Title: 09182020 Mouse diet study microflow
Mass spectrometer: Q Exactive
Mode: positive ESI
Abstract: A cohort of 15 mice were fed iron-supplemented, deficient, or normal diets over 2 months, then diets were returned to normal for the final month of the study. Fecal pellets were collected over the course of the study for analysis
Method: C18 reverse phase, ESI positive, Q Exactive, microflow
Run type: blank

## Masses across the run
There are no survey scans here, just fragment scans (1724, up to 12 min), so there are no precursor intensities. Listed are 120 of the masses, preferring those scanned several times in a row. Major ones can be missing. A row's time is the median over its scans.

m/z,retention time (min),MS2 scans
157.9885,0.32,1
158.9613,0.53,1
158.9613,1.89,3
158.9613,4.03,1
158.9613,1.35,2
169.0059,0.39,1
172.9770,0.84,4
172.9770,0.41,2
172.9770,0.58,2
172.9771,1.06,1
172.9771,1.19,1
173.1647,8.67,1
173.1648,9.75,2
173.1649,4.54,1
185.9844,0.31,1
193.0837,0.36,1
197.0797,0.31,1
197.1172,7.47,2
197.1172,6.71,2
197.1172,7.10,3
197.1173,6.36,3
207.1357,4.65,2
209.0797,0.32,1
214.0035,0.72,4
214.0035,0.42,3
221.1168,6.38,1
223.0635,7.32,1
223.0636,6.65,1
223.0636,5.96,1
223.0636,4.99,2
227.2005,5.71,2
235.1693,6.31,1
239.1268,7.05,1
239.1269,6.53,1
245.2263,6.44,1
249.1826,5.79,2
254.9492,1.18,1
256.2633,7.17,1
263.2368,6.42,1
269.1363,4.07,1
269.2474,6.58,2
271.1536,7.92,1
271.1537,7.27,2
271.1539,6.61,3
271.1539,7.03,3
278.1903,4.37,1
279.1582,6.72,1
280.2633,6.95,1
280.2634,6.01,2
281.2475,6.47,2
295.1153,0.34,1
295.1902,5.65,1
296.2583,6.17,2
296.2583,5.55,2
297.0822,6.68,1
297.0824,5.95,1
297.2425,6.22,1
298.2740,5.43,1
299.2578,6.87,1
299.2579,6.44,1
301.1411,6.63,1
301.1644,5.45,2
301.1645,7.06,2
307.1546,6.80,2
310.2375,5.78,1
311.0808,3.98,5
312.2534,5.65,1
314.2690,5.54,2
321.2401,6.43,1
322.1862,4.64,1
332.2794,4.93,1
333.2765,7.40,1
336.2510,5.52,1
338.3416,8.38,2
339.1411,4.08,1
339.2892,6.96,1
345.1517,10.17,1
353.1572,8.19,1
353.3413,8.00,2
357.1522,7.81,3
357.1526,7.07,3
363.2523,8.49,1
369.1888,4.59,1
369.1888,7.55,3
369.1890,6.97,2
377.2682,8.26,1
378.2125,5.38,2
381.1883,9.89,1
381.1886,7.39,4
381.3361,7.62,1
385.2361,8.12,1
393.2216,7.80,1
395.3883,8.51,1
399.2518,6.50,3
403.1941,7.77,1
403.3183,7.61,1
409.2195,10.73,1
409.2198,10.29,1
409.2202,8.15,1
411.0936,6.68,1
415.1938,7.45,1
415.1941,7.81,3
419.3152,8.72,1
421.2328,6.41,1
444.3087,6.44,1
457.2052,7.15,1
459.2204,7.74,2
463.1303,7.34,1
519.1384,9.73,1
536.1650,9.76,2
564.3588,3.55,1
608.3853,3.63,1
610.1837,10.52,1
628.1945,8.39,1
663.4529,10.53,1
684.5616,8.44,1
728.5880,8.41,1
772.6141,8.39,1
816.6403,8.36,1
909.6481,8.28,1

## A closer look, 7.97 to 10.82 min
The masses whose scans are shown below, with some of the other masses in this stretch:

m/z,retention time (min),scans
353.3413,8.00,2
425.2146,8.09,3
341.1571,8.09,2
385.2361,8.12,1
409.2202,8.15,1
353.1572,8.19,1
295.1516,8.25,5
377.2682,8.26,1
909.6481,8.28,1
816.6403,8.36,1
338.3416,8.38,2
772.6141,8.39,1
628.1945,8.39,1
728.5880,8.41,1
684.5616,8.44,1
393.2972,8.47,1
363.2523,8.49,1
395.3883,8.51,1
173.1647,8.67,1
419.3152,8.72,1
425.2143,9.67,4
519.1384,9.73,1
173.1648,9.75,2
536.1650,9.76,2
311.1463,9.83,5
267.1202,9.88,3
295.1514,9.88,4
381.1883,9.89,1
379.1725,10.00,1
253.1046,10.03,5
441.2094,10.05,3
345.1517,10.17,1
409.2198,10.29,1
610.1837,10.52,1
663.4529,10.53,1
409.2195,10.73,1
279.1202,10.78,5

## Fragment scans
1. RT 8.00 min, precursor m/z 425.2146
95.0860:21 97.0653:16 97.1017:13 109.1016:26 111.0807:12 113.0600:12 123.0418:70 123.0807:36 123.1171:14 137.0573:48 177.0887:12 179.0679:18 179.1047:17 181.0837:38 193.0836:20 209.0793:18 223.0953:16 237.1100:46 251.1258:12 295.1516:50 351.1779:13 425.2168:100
Likely formula C20H34O8 ([M+Na]+, ion C20H34NaO8+). Confidence 0.87.
Peak formulas, by exact mass:
m/z 425.2168 C20H34NaO8+ precursor
m/z 351.1779 C17H28NaO6+ (loss of C3H6O2)
m/z 295.1516 C14H24NaO5+
m/z 251.1258 C12H20NaO4+
m/z 237.1100 C11H18NaO4+
m/z 223.0953 C10H16NaO4+
m/z 209.0793 C9H14NaO4+
m/z 193.0836 C9H14NaO3+
m/z 181.0837 C8H14NaO3+
m/z 179.1047 C9H16NaO2+
m/z 179.0679 C8H12NaO3+
m/z 177.0887 C9H14NaO2+
m/z 113.0600 C6H9O2+
m/z 111.0807 C7H11O+
m/z 109.1016 C8H13+
m/z 97.1017 C7H13+
m/z 97.0653 C6H9O+
m/z 95.0860 C7H11+

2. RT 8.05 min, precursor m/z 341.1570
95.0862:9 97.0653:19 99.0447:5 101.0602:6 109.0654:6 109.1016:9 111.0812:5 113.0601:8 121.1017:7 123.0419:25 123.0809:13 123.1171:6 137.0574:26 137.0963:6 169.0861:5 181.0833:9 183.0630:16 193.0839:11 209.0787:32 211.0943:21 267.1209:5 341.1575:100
Likely formula C15H26O7 ([M+Na]+, ion C15H26NaO7+). Confidence 0.74.
Peak formulas, by exact mass:
m/z 341.1575 C15H26NaO7+ precursor
m/z 267.1209 C12H20NaO5+ (loss of C3H6O2)
m/z 211.0943 C9H16NaO4+
m/z 209.0787 C9H14NaO4+
m/z 193.0839 C9H14NaO3+
m/z 183.0630 C7H12NaO4+
m/z 181.0833 C8H14NaO3+
m/z 169.0861 C9H13O3+
m/z 113.0601 C6H9O2+
m/z 111.0812 C7H11O+
m/z 109.1016 C8H13+
m/z 109.0654 C7H9O+
m/z 101.0602 C5H9O2+
m/z 99.0447 C5H7O2+
m/z 97.0653 C6H9O+
m/z 95.0862 C7H11+

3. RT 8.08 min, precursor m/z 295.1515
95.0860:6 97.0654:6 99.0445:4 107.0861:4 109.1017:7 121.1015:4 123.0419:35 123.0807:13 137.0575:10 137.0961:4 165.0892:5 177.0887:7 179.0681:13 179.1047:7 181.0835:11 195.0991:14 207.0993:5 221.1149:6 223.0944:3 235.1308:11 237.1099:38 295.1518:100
Likely formula C14H24O5 ([M+Na]+, ion C14H24NaO5+). Confidence 0.76.
Peak formulas, by exact mass:
m/z 295.1518 C14H24NaO5+ precursor
m/z 237.1099 C11H18NaO4+ (loss of C3H6O)
m/z 235.1308 C12H20NaO3+ (loss of C2H4O2)
m/z 223.0944 C10H16NaO4+ (loss of C4H8O)
m/z 221.1149 C11H18NaO3+ (loss of C3H6O2)
m/z 207.0993 C10H16NaO3+ (loss of C4H8O2)
m/z 195.0991 C9H16NaO3+
m/z 181.0835 C8H14NaO3+
m/z 179.1047 C9H16NaO2+
m/z 179.0681 C8H12NaO3+
m/z 177.0887 C9H14NaO2+
m/z 165.0892 C8H14NaO2+
m/z 109.1017 C8H13+
m/z 107.0861 C8H11+
m/z 99.0445 C5H7O2+
m/z 97.0654 C6H9O+
m/z 95.0860 C7H11+

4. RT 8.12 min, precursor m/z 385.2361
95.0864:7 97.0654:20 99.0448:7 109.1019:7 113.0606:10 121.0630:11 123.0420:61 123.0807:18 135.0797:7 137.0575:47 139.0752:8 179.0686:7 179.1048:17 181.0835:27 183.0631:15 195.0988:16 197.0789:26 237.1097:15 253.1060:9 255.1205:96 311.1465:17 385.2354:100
Likely formula C22H34O4 ([M+Na]+, ion C22H34NaO4+). Confidence 0.79.
Peak formulas, by exact mass:
m/z 385.2354 C22H34NaO4+ precursor
m/z 237.1097 C11H18NaO4+
m/z 197.0789 C8H14NaO4+
m/z 183.0631 C7H12NaO4+
m/z 181.0835 C8H14NaO3+
m/z 179.1048 C9H16NaO2+
m/z 179.0686 C8H12NaO3+
m/z 139.0752 C8H11O2+
m/z 121.0630 C6H10NaO+
m/z 113.0606 C6H9O2+
m/z 109.1019 C8H13+
m/z 99.0448 C5H7O2+
m/z 97.0654 C6H9O+
m/z 95.0864 C7H11+

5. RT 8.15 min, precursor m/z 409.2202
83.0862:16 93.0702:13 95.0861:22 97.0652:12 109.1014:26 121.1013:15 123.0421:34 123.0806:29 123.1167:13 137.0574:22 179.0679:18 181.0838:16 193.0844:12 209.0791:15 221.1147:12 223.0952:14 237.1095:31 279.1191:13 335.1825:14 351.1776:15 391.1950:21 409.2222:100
Likely formula C20H34O7 ([M+Na]+, ion C20H34NaO7+). Confidence 0.85.
Peak formulas, by exact mass:
m/z 409.2222 C20H34NaO7+ precursor
m/z 351.1776 C17H28NaO6+ (loss of C3H6O)
m/z 223.0952 C10H16NaO4+
m/z 209.0791 C9H14NaO4+
m/z 193.0844 C9H14NaO3+
m/z 181.0838 C8H14NaO3+
m/z 179.0679 C8H12NaO3+
m/z 109.1014 C8H13+
m/z 97.0652 C6H9O+
m/z 95.0861 C7H11+
m/z 93.0702 C7H9+
m/z 83.0862 C6H11+

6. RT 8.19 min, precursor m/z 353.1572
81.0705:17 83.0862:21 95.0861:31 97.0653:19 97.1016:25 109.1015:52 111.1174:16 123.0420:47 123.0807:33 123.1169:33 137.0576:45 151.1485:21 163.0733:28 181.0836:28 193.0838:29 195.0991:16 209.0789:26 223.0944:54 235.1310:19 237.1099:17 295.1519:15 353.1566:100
Low-mass fragments fit 151.1485 C11H19+, 111.1174 C8H15+, 109.1015 C8H13+, 97.1016 C7H13+, 97.0653 C6H9O+, 95.0861 C7H11+, 83.0862 C6H11+, 81.0705 C6H9+. Formula candidates: C16H26NaO7+, score 0.15.

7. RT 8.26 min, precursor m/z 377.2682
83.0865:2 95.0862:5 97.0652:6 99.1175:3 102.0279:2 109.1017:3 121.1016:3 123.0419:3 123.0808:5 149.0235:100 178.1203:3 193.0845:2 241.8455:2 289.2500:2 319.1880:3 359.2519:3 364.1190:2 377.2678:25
Best ion formula, uncertain: C23H37O4+. Confidence 0.74.
Peak formulas, by exact mass:
m/z 377.2678 C23H37O4+ precursor
m/z 149.0235 C8H5O3+
m/z 97.0652 C6H9O+
m/z 95.0862 C7H11+
Chance of each structure for C23H36O4 [M+H]+:
0.10 CC(=O)OC1CCC2(C)C(CCC3C2CCC2(C)C(OC(C)=O)CCC32)C1
0.03 2-(13-methyltetradecan-2-yloxycarbonyl)benzoic acid, CC(C)CCCCCCCCCCC(C)OC(=O)c1ccccc1C(=O)O
0.87 not listed

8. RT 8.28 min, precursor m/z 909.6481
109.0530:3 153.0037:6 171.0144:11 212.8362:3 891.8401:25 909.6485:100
Best ion formula, uncertain: C46H94NaO15+. This ion alone may not settle the call.

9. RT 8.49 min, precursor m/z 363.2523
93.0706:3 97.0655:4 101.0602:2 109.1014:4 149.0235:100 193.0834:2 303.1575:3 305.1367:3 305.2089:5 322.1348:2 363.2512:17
Likely formula C22H34O4 ([M+H]+, ion C22H35O4+). Confidence 0.96. Likely class: Benzene and substituted derivatives.
Peak formulas, by exact mass:
m/z 363.2512 C22H35O4+ precursor
m/z 149.0235 C8H5O3+
Chance of each structure for C22H34O4 [M+H]+:
0.09 Diheptyl phthalate, CCCCCCCOC(=O)c1ccccc1C(=O)OCCCCCCC
0.05 2-tetradecoxycarbonylbenzoic acid, CCCCCCCCCCCCCCOC(=O)c1ccccc1C(=O)O
0.04 Diisoheptyl phthalate, CC(C)CCCCOC(=O)c1ccccc1C(=O)OCCCCC(C)C
0.82 not listed

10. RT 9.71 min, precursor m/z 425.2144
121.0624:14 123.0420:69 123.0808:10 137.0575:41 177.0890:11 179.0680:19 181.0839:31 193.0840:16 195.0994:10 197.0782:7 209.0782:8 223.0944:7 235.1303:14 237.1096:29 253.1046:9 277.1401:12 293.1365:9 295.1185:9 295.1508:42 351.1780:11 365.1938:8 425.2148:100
Likely formula C20H34O8 ([M+Na]+, ion C20H34NaO8+). Confidence 0.86.
Peak formulas, by exact mass:
m/z 425.2148 C20H34NaO8+ precursor
m/z 365.1938 C18H30NaO6+ (loss of C2H4O2)
m/z 351.1780 C17H28NaO6+ (loss of C3H6O2)
m/z 293.1365 C14H22NaO5+
m/z 253.1046 C11H18NaO5+
m/z 235.1303 C12H20NaO3+
m/z 223.0944 C10H16NaO4+
m/z 197.0782 C8H14NaO4+
m/z 195.0994 C9H16NaO3+
m/z 193.0840 C9H14NaO3+
m/z 181.0839 C8H14NaO3+
m/z 179.0680 C8H12NaO3+
m/z 177.0890 C9H14NaO2+
m/z 121.0624 C6H10NaO+

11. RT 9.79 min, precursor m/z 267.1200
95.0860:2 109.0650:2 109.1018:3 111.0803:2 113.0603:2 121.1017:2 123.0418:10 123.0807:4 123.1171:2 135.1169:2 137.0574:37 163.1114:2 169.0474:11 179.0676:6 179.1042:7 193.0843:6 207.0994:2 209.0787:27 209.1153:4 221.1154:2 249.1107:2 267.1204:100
Likely formula C12H20O5 ([M+Na]+, ion C12H20NaO5+). Confidence 0.70.
Peak formulas, by exact mass:
m/z 267.1204 C12H20NaO5+ precursor
m/z 249.1107 C12H18NaO4+ (loss of H2O)
m/z 221.1154 C11H18NaO3+ (loss of CH2O2)
m/z 209.1153 C10H18NaO3+ (loss of C2H2O2)
m/z 209.0787 C9H14NaO4+ (loss of C3H6O)
m/z 207.0994 C10H16NaO3+ (loss of C2H4O2)
m/z 193.0843 C9H14NaO3+ (loss of C3H6O2)
m/z 179.1042 C9H16NaO2+ (loss of C3H4O3)
m/z 179.0676 C8H12NaO3+ (loss of C4H8O2)
m/z 169.0474 C6H10NaO4+ (loss of C6H10O)
m/z 163.1114 C11H15O+
m/z 135.1169 C10H15+
m/z 113.0603 C6H9O2+
m/z 111.0803 C7H11O+
m/z 109.1018 C8H13+
m/z 109.0650 C7H9O+
m/z 95.0860 C7H11+

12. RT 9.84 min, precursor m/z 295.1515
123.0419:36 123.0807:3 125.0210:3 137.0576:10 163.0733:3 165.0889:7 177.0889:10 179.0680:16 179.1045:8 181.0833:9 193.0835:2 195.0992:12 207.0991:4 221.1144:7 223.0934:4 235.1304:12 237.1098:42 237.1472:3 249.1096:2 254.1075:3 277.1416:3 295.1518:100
Likely formula C14H24O5 ([M+Na]+, ion C14H24NaO5+). Confidence 0.76.
Peak formulas, by exact mass:
m/z 295.1518 C14H24NaO5+ precursor
m/z 277.1416 C14H22NaO4+ (loss of H2O)
m/z 249.1096 C12H18NaO4+ (loss of C2H6O)
m/z 237.1472 C12H22NaO3+ (loss of C2H2O2)
m/z 237.1098 C11H18NaO4+ (loss of C3H6O)
m/z 235.1304 C12H20NaO3+ (loss of C2H4O2)
m/z 207.0991 C10H16NaO3+ (loss of C4H8O2)
m/z 195.0992 C9H16NaO3+
m/z 193.0835 C9H14NaO3+
m/z 181.0833 C8H14NaO3+
m/z 179.1045 C9H16NaO2+
m/z 179.0680 C8H12NaO3+
m/z 177.0889 C9H14NaO2+
m/z 165.0889 C8H14NaO2+
m/z 163.0733 C8H12NaO2+
m/z 125.0210 C4H6NaO3+

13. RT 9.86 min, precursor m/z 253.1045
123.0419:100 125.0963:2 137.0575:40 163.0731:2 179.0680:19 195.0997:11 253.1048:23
Likely formula C11H18O5 ([M+Na]+, ion C11H18NaO5+). Confidence 0.83.
Peak formulas, by exact mass:
m/z 253.1048 C11H18NaO5+ precursor
m/z 195.0997 C9H16NaO3+ (loss of C2H2O2)
m/z 179.0680 C8H12NaO3+ (loss of C3H6O2)

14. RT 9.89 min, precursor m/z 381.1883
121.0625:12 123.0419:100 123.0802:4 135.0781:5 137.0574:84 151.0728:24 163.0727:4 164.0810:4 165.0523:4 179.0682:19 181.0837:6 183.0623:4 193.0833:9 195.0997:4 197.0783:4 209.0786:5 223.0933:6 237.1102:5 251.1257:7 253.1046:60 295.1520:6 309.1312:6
Likely formula C18H30O7 ([M+Na]+, ion C18H30NaO7+). This scan alone may not settle the call. Confidence 0.82.
Peak formulas, by exact mass:
m/z 309.1312 C14H22NaO6+ (loss of C4H8O)
m/z 295.1520 C14H24NaO5+ (loss of C4H6O2)
m/z 253.1046 C11H18NaO5+
m/z 251.1257 C12H20NaO4+
m/z 237.1102 C11H18NaO4+
m/z 209.0786 C9H14NaO4+
m/z 195.0997 C9H16NaO3+
m/z 193.0833 C9H14NaO3+
m/z 181.0837 C8H14NaO3+
m/z 179.0682 C8H12NaO3+
m/z 151.0728 C7H12NaO2+
m/z 135.0781 C7H12NaO+
m/z 121.0625 C6H10NaO+

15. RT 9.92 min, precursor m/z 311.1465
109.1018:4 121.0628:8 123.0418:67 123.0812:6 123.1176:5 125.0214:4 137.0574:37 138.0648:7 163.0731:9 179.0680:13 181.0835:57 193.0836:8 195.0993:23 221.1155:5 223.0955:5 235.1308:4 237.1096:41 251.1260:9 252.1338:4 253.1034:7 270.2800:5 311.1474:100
Likely formula C14H24O6 ([M+Na]+, ion C14H24NaO6+). Confidence 0.86.
Peak formulas, by exact mass:
m/z 311.1474 C14H24NaO6+ precursor
m/z 251.1260 C12H20NaO4+ (loss of C2H4O2)
m/z 237.1096 C11H18NaO4+ (loss of C3H6O2)
m/z 235.1308 C12H20NaO3+ (loss of C2H4O3)
m/z 223.0955 C10H16NaO4+ (loss of C4H8O2)
m/z 221.1155 C11H18NaO3+ (loss of C3H6O3)
m/z 195.0993 C9H16NaO3+
m/z 193.0836 C9H14NaO3+
m/z 181.0835 C8H14NaO3+
m/z 179.0680 C8H12NaO3+
m/z 163.0731 C8H12NaO2+
m/z 125.0214 C4H6NaO3+
m/z 121.0628 C6H10NaO+
m/z 109.1018 C8H13+

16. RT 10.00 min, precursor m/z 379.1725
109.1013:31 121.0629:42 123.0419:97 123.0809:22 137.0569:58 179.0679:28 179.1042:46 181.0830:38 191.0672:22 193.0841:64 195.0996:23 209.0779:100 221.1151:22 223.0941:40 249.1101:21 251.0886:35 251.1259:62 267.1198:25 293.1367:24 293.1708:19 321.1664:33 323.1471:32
Best ion formula, uncertain: C18H28NaO7+. Confidence 0.57.
Peak formulas, by exact mass:
m/z 323.1471 C15H24NaO6+ (loss of C3H4O)
m/z 293.1367 C14H22NaO5+ (loss of C4H6O2)
m/z 251.1259 C12H20NaO4+
m/z 249.1101 C12H18NaO4+
m/z 223.0941 C10H16NaO4+
m/z 221.1151 C11H18NaO3+
m/z 195.0996 C9H16NaO3+
m/z 193.0841 C9H14NaO3+
m/z 179.1042 C9H16NaO2+
m/z 179.0679 C8H12NaO3+
m/z 121.0629 C6H10NaO+
m/z 109.1013 C8H13+

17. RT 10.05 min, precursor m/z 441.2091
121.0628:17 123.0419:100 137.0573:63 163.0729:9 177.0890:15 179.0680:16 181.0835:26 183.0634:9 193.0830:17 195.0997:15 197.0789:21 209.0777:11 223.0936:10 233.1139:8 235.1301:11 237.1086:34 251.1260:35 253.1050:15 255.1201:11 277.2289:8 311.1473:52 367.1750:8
No annotation.

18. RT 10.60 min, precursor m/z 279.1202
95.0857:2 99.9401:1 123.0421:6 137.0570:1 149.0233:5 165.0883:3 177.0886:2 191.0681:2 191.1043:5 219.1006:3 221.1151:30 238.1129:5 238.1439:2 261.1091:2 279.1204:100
Best ion formula, uncertain: C13H20NaO5+. Confidence 0.51.
Peak formulas, by exact mass:
m/z 279.1204 C13H20NaO5+ precursor
m/z 221.1151 C11H18NaO3+ (loss of C2H2O2)
m/z 219.1006 C11H16NaO3+ (loss of C2H4O2)
m/z 191.1043 C10H16NaO2+ (loss of C3H4O3)
m/z 191.0681 C9H12NaO3+ (loss of C4H8O2)
m/z 177.0886 C9H14NaO2+
m/z 165.0883 C8H14NaO2+
m/z 149.0233 C8H5O3+
m/z 95.0857 C7H11+

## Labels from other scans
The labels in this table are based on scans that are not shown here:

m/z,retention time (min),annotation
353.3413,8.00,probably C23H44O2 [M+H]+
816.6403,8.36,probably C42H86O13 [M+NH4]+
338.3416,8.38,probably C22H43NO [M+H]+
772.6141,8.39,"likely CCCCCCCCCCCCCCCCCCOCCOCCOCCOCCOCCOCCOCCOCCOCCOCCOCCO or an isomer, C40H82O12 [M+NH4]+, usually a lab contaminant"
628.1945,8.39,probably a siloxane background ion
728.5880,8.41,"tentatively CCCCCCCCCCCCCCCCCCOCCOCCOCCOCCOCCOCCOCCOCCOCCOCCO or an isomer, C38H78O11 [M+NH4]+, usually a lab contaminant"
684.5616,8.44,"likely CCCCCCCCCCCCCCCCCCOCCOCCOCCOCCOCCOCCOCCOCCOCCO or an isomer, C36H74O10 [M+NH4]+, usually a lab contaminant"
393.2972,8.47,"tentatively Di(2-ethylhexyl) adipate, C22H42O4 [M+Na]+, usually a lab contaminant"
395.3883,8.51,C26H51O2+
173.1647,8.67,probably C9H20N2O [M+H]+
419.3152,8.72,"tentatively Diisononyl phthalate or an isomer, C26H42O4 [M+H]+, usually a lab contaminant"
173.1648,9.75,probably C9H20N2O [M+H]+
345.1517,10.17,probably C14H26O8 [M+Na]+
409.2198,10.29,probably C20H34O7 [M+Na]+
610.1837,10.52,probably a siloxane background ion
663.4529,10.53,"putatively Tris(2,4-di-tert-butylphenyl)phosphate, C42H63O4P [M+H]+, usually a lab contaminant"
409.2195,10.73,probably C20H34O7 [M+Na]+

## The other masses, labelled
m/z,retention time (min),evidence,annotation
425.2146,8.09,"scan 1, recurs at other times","probably C20H34O8 [M+Na]+ (perhaps background, or a peak's tail)"
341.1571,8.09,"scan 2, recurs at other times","probably C15H26O7 [M+Na]+ (perhaps background, or a peak's tail)"
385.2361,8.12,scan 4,probably C22H34O4 [M+Na]+
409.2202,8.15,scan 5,probably C20H34O7 [M+Na]+
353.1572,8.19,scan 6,no label
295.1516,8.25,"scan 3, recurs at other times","probably C14H24O5 [M+Na]+ (perhaps background, or a peak's tail)"
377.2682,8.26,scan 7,tentatively C23H37O4+
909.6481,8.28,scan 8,tentatively C46H94NaO15+
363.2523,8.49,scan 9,probably C22H34O4 [M+H]+
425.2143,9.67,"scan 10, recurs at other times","probably C20H34O8 [M+Na]+ (perhaps background, or a peak's tail)"
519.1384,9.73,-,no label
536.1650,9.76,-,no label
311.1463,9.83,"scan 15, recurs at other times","probably C14H24O6 [M+Na]+ (perhaps background, or a peak's tail)"
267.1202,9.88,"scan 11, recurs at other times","probably C12H20O5 [M+Na]+ (perhaps background, or a peak's tail)"
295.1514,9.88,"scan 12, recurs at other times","probably C14H24O5 [M+Na]+ (perhaps background, or a peak's tail)"
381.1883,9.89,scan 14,probably C18H30O7 [M+Na]+
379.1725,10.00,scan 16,tentatively C18H28NaO7+
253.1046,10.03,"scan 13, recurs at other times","probably C11H18O5 [M+Na]+ (perhaps background, or a peak's tail)"
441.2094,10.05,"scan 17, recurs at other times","no label (perhaps background, or a peak's tail)"
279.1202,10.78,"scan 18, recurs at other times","tentatively C13H20NaO5+ (perhaps background, or a peak's tail)"